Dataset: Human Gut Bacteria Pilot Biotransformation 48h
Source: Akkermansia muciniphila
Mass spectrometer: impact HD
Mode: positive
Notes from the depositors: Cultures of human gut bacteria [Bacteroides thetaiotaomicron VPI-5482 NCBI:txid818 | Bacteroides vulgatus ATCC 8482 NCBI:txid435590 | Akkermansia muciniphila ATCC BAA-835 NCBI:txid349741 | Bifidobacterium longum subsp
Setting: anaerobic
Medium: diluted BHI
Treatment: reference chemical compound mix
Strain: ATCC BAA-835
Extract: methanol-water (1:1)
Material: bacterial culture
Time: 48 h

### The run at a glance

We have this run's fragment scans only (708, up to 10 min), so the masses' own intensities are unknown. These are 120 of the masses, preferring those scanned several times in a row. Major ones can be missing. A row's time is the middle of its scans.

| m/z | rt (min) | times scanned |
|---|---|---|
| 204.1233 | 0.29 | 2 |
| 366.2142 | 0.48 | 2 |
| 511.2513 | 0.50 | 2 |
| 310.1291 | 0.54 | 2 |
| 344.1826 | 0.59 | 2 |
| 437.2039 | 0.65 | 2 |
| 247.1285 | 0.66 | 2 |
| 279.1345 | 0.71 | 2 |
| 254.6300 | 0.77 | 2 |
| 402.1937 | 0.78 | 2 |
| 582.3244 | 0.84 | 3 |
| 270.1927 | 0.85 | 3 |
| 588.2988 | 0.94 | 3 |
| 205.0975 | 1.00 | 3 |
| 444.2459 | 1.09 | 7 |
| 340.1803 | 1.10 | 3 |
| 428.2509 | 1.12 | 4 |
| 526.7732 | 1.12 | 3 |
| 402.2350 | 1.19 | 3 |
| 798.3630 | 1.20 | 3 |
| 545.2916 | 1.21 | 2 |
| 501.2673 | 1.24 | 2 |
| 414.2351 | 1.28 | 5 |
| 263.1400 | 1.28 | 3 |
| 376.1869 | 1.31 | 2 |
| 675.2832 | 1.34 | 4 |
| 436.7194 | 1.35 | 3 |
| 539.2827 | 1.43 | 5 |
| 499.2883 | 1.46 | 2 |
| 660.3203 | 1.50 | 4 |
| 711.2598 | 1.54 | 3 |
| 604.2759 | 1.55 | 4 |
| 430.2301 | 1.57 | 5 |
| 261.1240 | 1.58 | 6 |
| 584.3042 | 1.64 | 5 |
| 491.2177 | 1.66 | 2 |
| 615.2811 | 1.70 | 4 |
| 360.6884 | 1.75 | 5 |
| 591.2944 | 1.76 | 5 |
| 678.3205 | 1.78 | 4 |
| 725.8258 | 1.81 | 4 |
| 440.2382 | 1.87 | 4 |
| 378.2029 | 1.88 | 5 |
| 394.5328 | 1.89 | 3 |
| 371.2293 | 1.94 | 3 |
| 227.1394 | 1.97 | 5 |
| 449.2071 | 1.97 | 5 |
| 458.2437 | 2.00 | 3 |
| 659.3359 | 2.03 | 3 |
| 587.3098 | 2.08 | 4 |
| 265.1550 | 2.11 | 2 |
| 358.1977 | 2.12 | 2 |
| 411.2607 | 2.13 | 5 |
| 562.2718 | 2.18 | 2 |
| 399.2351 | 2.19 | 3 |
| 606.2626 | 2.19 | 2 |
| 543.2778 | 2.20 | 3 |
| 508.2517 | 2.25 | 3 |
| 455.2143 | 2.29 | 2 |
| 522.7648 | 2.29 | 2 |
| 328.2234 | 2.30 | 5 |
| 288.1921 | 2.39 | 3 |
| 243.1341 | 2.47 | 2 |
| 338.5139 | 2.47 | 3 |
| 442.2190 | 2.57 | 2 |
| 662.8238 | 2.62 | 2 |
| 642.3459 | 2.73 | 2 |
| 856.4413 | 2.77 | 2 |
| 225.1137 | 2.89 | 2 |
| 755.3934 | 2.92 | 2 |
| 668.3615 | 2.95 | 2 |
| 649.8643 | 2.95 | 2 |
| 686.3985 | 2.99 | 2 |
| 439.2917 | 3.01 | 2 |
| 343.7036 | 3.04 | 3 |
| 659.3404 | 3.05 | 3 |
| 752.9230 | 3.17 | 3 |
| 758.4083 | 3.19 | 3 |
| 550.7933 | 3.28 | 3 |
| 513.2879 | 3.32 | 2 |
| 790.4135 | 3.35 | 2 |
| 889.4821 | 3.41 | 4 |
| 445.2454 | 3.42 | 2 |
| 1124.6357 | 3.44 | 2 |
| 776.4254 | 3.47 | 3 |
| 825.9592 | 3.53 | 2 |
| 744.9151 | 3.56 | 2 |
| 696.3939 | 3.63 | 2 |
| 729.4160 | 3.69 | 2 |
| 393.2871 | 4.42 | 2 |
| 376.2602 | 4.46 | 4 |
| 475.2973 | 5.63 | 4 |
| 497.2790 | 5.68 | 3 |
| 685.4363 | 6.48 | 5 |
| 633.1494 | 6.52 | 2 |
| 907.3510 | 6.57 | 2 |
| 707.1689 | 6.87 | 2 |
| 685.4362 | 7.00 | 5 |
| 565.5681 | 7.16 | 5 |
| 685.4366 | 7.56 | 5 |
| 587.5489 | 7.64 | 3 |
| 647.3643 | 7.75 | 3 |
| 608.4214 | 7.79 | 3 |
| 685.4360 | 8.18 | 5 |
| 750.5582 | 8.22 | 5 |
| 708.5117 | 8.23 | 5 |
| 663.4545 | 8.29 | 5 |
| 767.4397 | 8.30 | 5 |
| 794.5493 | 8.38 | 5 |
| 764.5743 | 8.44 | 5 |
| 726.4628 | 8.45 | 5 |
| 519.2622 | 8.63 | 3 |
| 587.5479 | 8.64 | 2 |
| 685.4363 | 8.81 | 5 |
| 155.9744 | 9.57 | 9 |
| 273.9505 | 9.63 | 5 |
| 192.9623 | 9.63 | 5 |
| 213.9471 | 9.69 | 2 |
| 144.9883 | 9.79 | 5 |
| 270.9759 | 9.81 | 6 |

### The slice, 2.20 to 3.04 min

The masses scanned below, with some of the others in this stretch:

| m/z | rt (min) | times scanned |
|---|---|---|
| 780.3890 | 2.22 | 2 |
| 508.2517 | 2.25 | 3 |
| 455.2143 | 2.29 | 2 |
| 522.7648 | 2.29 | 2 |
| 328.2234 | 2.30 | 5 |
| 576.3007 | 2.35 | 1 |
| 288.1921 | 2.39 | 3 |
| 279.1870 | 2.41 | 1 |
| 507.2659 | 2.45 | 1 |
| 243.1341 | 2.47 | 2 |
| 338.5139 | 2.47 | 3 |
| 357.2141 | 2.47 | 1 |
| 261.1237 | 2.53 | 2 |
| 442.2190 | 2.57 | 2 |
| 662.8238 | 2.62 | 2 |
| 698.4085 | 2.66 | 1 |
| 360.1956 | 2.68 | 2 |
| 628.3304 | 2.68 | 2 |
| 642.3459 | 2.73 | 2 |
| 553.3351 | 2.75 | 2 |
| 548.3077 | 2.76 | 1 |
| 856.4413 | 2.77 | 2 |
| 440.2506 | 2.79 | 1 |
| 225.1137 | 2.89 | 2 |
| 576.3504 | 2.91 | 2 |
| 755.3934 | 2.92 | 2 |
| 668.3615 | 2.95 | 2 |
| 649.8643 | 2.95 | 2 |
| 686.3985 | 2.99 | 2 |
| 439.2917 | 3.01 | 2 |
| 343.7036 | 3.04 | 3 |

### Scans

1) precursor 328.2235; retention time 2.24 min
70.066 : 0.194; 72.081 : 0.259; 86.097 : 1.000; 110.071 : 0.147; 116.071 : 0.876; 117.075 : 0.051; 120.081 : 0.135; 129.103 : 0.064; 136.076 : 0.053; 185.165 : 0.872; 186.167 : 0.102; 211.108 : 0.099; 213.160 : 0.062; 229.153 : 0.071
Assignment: C16H30N3O4+; most likely C16H29N3O4 as [M+H]+. No structure assigned. Confidence 0.96. Likely class: Carboxylic acids and derivatives.
Peak formulas, by exact mass: 213.160 = C11H21N2O2+; 211.108 = C10H15N2O3+; 185.165 = C10H21N2O+; 136.076 = C8H10NO+; 120.081 = C8H10N+; 116.071 = C5H10NO2+; 110.071 = C5H8N3+; 86.097 = C5H12N+; 72.081 = C4H10N+; 70.066 = C4H8N+
Possible structures for C16H29N3O4 [M+H]+ (probability): Ile-Val-Pro, CCC(C)C(N)C(=O)NC(C(=O)N1CCCC1C(=O)O)C(C)C (0.10); Val-Ile-Pro, CCC(C)C(NC(=O)C(N)C(C)C)C(=O)N1CCCC1C(=O)O (0.08); Leu-Val-Pro, CC(C)CC(N)C(=O)NC(C(=O)N1CCCC1C(=O)O)C(C)C (0.06); Val-Leu-Pro, CC(C)CC(NC(=O)C(N)C(C)C)C(=O)N1CCCC1C(=O)O (0.04); none of these (0.72)

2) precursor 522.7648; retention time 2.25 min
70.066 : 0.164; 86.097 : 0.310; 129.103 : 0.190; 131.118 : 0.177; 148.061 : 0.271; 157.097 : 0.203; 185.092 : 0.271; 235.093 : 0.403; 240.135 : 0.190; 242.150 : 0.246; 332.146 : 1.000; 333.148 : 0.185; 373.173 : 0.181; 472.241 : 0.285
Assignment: By mass alone: 157.097 C7H13N2O2+, 148.061 C5H10NO4+, 131.118 C6H15N2O+, 86.097 C5H12N+. Commonly read as 86.097 (leucine or isoleucine immonium), though other structures fit.

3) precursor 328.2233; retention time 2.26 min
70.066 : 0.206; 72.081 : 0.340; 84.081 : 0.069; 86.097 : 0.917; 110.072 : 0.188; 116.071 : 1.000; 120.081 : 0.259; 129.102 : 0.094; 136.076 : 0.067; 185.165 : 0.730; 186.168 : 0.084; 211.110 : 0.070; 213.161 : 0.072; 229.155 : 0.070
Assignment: C16H30N3O4+; most likely C16H29N3O4 as [M+H]+. No structure assigned. Confidence 0.96. Likely class: Carboxylic acids and derivatives.
Peak formulas, by exact mass: 229.155 = C11H21N2O3+ (loss of C5H9NO); 185.165 = C10H21N2O+; 136.076 = C8H10NO+; 120.081 = C8H10N+; 116.071 = C5H10NO2+; 110.072 = C5H8N3+; 86.097 = C5H12N+; 84.081 = C5H10N+; 72.081 = C4H10N+; 70.066 = C4H8N+
Possible structures for C16H29N3O4 [M+H]+ (probability): Ile-Val-Pro, CCC(C)C(N)C(=O)NC(C(=O)N1CCCC1C(=O)O)C(C)C (0.10); Val-Ile-Pro, CCC(C)C(NC(=O)C(N)C(C)C)C(=O)N1CCCC1C(=O)O (0.08); Leu-Val-Pro, CC(C)CC(N)C(=O)NC(C(=O)N1CCCC1C(=O)O)C(C)C (0.06); Val-Leu-Pro, CC(C)CC(NC(=O)C(N)C(C)C)C(=O)N1CCCC1C(=O)O (0.04); none of these (0.72)

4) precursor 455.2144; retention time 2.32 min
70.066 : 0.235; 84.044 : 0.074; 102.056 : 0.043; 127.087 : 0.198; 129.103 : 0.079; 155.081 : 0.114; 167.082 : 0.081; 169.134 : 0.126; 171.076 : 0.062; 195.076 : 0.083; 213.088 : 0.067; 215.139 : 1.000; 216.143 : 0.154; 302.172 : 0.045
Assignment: Best ion formula, uncertain: C20H31N4O8+. Confidence 0.55.
Peak formulas, by exact mass: 302.172 = C13H24N3O5+; 215.139 = C10H19N2O3+; 213.088 = C9H13N2O4+; 195.076 = C9H11N2O3+; 171.076 = C7H11N2O3+; 169.134 = C9H17N2O+; 167.082 = C8H11N2O2+; 155.081 = C7H11N2O2+; 127.087 = C6H11N2O+; 102.056 = C4H8NO2+; 84.044 = C4H6NO+; 70.066 = C4H8N+
Possible structures for C20H30N4O8 [M+H]+ (probability): CC(C)C(NC(=O)C1CCCN1C(=O)C(CCC(=O)O)NC(=O)C1CCC(=O)N1)C(=O)O (in silico) (0.11); none of these (0.89)

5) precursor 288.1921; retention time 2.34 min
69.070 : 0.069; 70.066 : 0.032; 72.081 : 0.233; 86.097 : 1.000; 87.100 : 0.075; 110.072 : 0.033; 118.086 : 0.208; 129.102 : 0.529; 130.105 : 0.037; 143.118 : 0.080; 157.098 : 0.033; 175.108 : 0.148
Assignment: Tentatively Ile-Gly-Val, CCC(C)C(N)C(=O)NCC(=O)NC(C(=O)O)C(C)C or a related isomer (C13H25N3O4, [M+H]+). Confidence 0.56. Likely class: Polypeptides.
Peak formulas, by exact mass: 175.108 = C7H15N2O3+; 143.118 = C7H15N2O+; 118.086 = C5H12NO2+; 86.097 = C5H12N+; 72.081 = C4H10N+; 69.070 = C5H9+

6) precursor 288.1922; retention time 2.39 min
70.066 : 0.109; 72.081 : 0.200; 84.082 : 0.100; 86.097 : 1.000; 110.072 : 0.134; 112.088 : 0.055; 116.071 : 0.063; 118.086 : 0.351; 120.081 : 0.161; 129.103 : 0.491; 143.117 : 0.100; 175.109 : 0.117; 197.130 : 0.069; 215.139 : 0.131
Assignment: C13H26N3O4+; most likely C13H25N3O4 as [M+H]+. No structure assigned. Confidence 0.97.
Peak formulas, by exact mass: 215.139 = C10H19N2O3+ (loss of C3H7NO); 143.117 = C7H15N2O+; 120.081 = C8H10N+; 118.086 = C5H12NO2+; 116.071 = C5H10NO2+; 110.072 = C5H8N3+; 86.097 = C5H12N+; 72.081 = C4H10N+; 70.066 = C4H8N+
Possible structures for C13H25N3O4 [M+H]+ (probability): Ile-Gly-Val, CCC(C)C(N)C(=O)NCC(=O)NC(C(=O)O)C(C)C (0.14); none of these (0.86)

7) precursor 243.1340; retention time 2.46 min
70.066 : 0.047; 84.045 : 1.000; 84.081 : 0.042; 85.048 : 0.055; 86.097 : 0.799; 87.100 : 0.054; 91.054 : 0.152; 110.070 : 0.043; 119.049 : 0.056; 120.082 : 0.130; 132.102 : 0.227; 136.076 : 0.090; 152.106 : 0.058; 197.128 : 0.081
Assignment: Ion formula C11H19N2O4+; adduct and structure open. Confidence 1.00. Likely class: Carboxylic acids and derivatives.
Peak formulas, by exact mass: 197.128 = C10H17N2O2+ (loss of CH2O2); 152.106 = C9H14NO+ (loss of C2H5NO3); 136.076 = C8H10NO+; 132.102 = C6H14NO2+; 120.082 = C8H10N+; 119.049 = C8H7O+; 91.054 = C7H7+; 86.097 = C5H12N+; 84.081 = C5H10N+; 84.045 = C4H6NO+

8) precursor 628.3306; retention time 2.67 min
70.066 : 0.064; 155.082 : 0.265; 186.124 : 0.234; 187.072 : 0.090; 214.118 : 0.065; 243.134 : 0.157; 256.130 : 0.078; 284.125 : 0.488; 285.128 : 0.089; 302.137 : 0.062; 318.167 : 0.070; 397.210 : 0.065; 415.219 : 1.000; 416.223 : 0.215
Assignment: C27H46N7O10+; most likely C27H45N7O10 as [M+H]+. No structure assigned. Confidence 0.98.
Peak formulas, by exact mass: 415.219 = C18H31N4O7+; 302.137 = C13H16N7O2+; 243.134 = C11H19N2O4+; 214.118 = C9H16N3O3+; 186.124 = C8H16N3O2+; 155.082 = C7H11N2O2+; 70.066 = C4H8N+
Possible structures for C27H45N7O10 [M+H]+ (probability): CCC(C)C(NC(=O)C(CCC(=O)O)NC(=O)CNC(=O)C1CCCN1C(=O)C(NC(=O)C(N)CC(N)=O)C(C)C)C(=O)O (in silico) (0.08); CC(C)CC(NC(=O)C(CCC(=O)O)NC(=O)CNC(=O)C1CCCN1C(=O)C(NC(=O)C(N)CC(N)=O)C(C)C)C(=O)O (in silico) (0.03); none of these (0.89)

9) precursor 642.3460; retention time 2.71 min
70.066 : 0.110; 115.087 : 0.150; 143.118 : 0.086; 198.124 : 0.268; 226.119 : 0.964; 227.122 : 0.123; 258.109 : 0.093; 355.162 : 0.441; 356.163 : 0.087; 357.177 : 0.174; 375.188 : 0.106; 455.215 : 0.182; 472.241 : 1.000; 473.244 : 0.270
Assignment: C28H48N7O10+; most likely C28H47N7O10 as [M+H]+. No structure assigned. Confidence 0.98. Likely class: Polypeptides.
Peak formulas, by exact mass: 472.241 = C20H34N5O8+; 455.215 = C20H31N4O8+; 375.188 = C15H27N4O7+; 355.162 = C15H23N4O6+; 258.109 = C10H16N3O5+; 226.119 = C10H16N3O3+; 198.124 = C9H16N3O2+; 143.118 = C7H15N2O+; 115.087 = C5H11N2O+; 70.066 = C4H8N+
Possible structures for C28H47N7O10 [M+H]+ (probability): CCC(C)C(NC(=O)CN)C(=O)N1CCCC1C(=O)NC(CCC(N)=O)C(=O)NC(CCC(=O)O)C(=O)NC(C(=O)O)C(C)C (in silico) (0.10); none of these (0.90)

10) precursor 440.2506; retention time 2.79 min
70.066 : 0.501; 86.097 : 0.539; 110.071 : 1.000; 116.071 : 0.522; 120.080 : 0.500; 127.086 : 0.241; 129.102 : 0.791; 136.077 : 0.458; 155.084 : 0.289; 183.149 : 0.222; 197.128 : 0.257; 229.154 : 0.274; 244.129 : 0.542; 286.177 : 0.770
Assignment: By mass alone: 127.086 C6H11N2O+, 116.071 C5H10NO2+, 110.071 C5H8N3+, 70.066 C4H8N+. Commonly read as 110.071 (histidine immonium), 70.066 (proline immonium), though other structures fit.

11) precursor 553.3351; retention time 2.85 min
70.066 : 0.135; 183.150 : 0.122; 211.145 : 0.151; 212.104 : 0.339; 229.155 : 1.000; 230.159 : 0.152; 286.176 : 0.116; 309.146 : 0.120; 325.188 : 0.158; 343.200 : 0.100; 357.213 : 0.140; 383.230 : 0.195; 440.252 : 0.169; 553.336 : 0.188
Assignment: C26H45N6O7+; most likely C26H44N6O7 as [M+H]+. No structure assigned. Confidence 0.96.
Peak formulas, by exact mass: 553.336 = precursor; 440.252 = C20H34N5O6+; 383.230 = C18H31N4O5+; 357.213 = C16H29N4O5+; 325.188 = C15H25N4O4+; 286.176 = C13H24N3O4+; 229.155 = C11H21N2O3+; 212.104 = C9H14N3O3+; 211.145 = C11H19N2O2+; 183.150 = C10H19N2O+; 70.066 = C4H8N+

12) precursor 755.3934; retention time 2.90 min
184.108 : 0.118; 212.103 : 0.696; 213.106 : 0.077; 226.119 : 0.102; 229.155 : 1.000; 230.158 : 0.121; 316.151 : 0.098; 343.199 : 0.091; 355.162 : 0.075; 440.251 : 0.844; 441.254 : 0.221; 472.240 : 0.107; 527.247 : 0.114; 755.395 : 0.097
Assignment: C33H55N8O12+; most likely C33H54N8O12 as [M+H]+. No structure assigned. Confidence 0.94.
Peak formulas, by exact mass: 755.395 = precursor; 527.247 = C22H35N6O9+; 440.251 = C20H34N5O6+; 316.151 = C13H22N3O6+; 229.155 = C11H21N2O3+; 226.119 = C10H16N3O3+; 212.103 = C9H14N3O3+; 184.108 = C8H14N3O2+

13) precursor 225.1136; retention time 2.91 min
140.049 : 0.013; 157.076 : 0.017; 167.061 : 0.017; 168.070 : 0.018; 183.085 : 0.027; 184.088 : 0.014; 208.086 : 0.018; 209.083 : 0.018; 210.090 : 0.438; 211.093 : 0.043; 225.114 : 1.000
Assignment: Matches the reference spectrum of PHIP. Formula C13H12N4, ion [M+H]+, structure Cn1c(N)nc2ncc(-c3ccccc3)cc21.
Peak formulas, by exact mass: 225.114 = precursor; 210.090 = C12H10N4+•; 209.083 = C12H9N4+ (loss of CH4); 208.086 = C13H10N3+ (loss of NH3); 184.088 = C11H10N3+ (loss of C2H3N); 167.061 = C11H7N2+ (loss of C2H6N2); 157.076 = C10H9N2+ (loss of C3H4N2); 140.049 = C10H6N+ (loss of C3H7N3)

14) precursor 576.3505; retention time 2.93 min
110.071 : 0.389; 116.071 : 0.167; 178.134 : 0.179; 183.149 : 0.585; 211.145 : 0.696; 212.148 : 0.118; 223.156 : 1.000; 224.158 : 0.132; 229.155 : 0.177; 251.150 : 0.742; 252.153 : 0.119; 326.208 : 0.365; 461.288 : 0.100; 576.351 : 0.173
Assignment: C28H46N7O6+; most likely C28H45N7O6 as [M+H]+. No structure assigned. Confidence 0.97. Likely class: Polypeptides.
Peak formulas, by exact mass: 576.351 = precursor; 461.288 = C23H37N6O4+; 326.208 = C16H28N3O4+; 251.150 = C12H19N4O2+; 229.155 = C11H21N2O3+; 223.156 = C11H19N4O+; 211.145 = C11H19N2O2+; 183.149 = C10H19N2O+; 178.134 = C10H16N3+; 116.071 = C5H10NO2+; 110.071 = C5H8N3+

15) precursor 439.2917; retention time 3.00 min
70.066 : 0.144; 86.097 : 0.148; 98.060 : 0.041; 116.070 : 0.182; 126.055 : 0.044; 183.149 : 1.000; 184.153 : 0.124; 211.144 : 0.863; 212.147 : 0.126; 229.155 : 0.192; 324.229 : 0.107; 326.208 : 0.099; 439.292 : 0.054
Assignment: C22H39N4O5+; most likely C22H38N4O5 as [M+H]+. No structure assigned. Confidence 0.98. Likely class: Polypeptides.
Peak formulas, by exact mass: 439.292 = precursor; 326.208 = C16H28N3O4+; 324.229 = C17H30N3O3+; 229.155 = C11H21N2O3+; 211.144 = C11H19N2O2+; 183.149 = C10H19N2O+; 126.055 = C6H8NO2+; 116.070 = C5H10NO2+; 98.060 = C5H8NO+; 86.097 = C5H12N+; 70.066 = C4H8N+
Possible structures for C22H38N4O5 [M+H]+ (probability): CC(C)CC(N)C(=O)N1CCCC1C(=O)NC(CC(C)C)C(=O)N1CCCC1C(=O)O (in silico) (0.07); CCC(C)C(N)C(=O)N1CCCC1C(=O)NC(CC(C)C)C(=O)N1CCCC1C(=O)O (in silico) (0.04); CCC(C)C(NC(=O)C1CCCN1C(=O)C(N)CC(C)C)C(=O)N1CCCC1C(=O)O (in silico) (0.03); none of these (0.86)

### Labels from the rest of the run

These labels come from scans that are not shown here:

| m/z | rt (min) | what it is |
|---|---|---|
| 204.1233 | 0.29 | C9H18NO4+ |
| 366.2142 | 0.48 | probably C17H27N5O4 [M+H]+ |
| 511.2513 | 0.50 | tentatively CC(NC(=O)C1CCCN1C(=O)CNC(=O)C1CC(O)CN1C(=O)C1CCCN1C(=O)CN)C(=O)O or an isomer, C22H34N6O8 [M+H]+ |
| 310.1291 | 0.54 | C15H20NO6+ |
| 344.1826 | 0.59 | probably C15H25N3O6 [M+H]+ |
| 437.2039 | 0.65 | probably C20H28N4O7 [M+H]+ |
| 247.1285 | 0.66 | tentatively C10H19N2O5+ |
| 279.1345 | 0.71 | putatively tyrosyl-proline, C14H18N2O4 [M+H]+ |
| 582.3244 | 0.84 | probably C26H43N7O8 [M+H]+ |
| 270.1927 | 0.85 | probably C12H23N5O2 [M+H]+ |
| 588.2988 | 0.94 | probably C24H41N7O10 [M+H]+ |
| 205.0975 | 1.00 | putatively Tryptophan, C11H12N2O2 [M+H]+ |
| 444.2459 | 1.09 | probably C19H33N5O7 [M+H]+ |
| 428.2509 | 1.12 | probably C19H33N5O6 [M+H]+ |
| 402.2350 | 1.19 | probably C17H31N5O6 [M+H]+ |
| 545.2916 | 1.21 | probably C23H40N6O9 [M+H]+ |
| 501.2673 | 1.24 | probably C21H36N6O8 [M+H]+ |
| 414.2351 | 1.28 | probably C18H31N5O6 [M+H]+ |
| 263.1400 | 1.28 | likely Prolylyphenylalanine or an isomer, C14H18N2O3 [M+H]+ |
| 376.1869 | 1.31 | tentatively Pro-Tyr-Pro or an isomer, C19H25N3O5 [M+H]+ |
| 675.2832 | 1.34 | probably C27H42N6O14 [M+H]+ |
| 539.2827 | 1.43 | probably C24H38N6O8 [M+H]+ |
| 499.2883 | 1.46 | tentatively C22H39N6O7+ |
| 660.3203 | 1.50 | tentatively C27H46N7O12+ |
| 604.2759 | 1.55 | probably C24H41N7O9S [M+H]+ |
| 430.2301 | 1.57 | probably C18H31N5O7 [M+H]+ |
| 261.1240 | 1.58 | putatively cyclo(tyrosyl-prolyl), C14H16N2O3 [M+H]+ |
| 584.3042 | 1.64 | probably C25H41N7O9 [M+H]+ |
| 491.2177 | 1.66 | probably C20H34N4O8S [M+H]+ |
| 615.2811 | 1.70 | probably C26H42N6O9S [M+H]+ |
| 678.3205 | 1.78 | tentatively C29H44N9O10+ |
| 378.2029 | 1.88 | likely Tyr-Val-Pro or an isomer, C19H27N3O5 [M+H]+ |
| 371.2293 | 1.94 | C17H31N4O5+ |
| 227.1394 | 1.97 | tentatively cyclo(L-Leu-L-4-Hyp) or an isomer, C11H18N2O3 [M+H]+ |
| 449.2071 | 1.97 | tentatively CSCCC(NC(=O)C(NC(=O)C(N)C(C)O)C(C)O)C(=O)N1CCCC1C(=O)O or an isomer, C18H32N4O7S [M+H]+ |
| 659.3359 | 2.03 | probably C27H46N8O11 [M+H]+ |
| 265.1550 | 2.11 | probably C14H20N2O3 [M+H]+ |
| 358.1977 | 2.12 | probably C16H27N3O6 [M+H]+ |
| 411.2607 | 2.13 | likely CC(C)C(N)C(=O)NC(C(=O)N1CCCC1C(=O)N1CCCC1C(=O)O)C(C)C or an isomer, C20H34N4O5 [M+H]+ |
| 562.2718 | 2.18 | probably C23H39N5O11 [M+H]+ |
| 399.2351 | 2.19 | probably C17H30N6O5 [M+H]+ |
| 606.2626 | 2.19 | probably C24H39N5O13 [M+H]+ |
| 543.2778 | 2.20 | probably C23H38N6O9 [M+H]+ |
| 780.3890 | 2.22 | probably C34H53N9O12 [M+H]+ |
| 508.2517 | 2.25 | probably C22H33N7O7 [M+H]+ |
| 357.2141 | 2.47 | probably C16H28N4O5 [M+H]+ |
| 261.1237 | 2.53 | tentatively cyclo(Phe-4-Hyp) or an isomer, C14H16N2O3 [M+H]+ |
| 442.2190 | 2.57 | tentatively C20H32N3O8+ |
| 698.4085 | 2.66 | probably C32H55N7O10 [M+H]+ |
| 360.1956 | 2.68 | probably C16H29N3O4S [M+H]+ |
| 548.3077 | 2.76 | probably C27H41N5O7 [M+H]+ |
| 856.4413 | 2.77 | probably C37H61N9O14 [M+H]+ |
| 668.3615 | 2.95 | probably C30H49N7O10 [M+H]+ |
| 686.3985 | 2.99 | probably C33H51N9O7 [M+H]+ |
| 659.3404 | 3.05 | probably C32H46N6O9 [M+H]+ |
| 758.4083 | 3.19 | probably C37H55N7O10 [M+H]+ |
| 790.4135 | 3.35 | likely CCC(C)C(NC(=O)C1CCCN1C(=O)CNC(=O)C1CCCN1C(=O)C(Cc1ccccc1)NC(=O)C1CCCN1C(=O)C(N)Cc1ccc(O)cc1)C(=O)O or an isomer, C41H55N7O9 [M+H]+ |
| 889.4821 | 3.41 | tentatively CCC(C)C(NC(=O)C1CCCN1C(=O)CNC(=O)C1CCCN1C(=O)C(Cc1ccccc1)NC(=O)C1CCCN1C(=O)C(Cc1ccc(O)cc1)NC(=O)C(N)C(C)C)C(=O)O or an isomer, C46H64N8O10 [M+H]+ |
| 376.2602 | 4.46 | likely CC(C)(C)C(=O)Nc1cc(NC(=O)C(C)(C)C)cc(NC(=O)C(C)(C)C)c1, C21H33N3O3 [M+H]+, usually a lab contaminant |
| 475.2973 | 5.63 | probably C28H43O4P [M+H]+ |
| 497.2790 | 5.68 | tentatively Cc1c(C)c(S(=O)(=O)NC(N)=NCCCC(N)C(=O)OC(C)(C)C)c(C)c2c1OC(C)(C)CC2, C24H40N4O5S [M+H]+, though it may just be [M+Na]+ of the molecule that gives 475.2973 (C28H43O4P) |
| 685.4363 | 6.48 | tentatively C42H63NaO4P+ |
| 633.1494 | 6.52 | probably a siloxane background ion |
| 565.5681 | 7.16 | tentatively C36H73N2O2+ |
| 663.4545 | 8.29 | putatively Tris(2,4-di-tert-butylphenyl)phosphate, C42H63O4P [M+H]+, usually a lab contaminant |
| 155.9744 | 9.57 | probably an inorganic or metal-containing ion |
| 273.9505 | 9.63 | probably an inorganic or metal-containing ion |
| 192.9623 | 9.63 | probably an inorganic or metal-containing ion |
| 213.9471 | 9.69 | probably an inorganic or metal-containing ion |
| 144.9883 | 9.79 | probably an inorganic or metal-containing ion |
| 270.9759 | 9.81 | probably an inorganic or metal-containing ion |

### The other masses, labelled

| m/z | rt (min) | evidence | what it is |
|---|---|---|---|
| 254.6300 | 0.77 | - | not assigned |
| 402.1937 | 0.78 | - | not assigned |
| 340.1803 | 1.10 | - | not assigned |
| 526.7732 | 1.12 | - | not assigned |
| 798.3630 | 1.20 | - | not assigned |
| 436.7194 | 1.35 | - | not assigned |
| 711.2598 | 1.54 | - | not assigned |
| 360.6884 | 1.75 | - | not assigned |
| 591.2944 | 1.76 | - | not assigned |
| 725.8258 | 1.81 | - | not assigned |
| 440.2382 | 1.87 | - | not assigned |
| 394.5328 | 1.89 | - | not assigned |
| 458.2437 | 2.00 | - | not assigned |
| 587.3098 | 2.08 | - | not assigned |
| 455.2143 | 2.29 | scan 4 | tentatively C20H31N4O8+ |
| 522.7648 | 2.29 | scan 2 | not assigned |
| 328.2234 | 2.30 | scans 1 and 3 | probably C16H29N3O4 [M+H]+ |
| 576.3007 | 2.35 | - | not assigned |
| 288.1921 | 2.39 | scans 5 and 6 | tentatively Ile-Gly-Val or an isomer, C13H25N3O4 [M+H]+ |
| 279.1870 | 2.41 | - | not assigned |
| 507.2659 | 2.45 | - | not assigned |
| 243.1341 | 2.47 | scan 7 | C11H19N2O4+ |
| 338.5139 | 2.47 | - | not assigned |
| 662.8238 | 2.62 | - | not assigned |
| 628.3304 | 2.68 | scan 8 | probably C27H45N7O10 [M+H]+ |
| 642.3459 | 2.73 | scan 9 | probably C28H47N7O10 [M+H]+ |
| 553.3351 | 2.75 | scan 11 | probably C26H44N6O7 [M+H]+ |
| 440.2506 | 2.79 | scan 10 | not assigned |
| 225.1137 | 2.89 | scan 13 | putatively PHIP, C13H12N4 [M+H]+ |
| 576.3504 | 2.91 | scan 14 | probably C28H45N7O6 [M+H]+ |
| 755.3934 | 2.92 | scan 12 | probably C33H54N8O12 [M+H]+ |
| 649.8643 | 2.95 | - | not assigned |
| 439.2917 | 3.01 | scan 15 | probably C22H38N4O5 [M+H]+ |
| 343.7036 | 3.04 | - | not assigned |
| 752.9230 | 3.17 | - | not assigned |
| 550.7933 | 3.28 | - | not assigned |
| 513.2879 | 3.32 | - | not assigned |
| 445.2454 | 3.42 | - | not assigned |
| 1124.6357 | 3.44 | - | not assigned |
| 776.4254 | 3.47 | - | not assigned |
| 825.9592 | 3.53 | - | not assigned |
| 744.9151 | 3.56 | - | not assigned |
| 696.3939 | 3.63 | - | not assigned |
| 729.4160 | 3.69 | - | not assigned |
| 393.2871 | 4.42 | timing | probably [M+NH4]+ of the molecule that gives 376.2602 (C21H33N3O3), usually a lab contaminant |
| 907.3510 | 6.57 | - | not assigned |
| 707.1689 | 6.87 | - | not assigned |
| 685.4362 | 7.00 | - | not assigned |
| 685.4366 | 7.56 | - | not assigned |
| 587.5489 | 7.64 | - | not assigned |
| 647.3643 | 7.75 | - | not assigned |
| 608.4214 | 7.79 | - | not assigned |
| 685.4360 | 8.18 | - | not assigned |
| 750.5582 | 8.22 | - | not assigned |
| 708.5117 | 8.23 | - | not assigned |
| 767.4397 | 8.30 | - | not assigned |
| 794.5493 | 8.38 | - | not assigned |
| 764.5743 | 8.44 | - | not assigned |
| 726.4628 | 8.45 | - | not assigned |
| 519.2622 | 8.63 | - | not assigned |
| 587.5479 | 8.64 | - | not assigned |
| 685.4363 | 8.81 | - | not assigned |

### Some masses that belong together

- At 4.46 min, 2 masses probably come from one molecule, likely CC(C)(C)C(=O)Nc1cc(NC(=O)C(C)(C)C)cc(NC(=O)C(C)(C)C)c1 (C21H33N3O3), usually a lab contaminant: 376.2602 [M+H]+ and 393.2871 [M+NH4]+.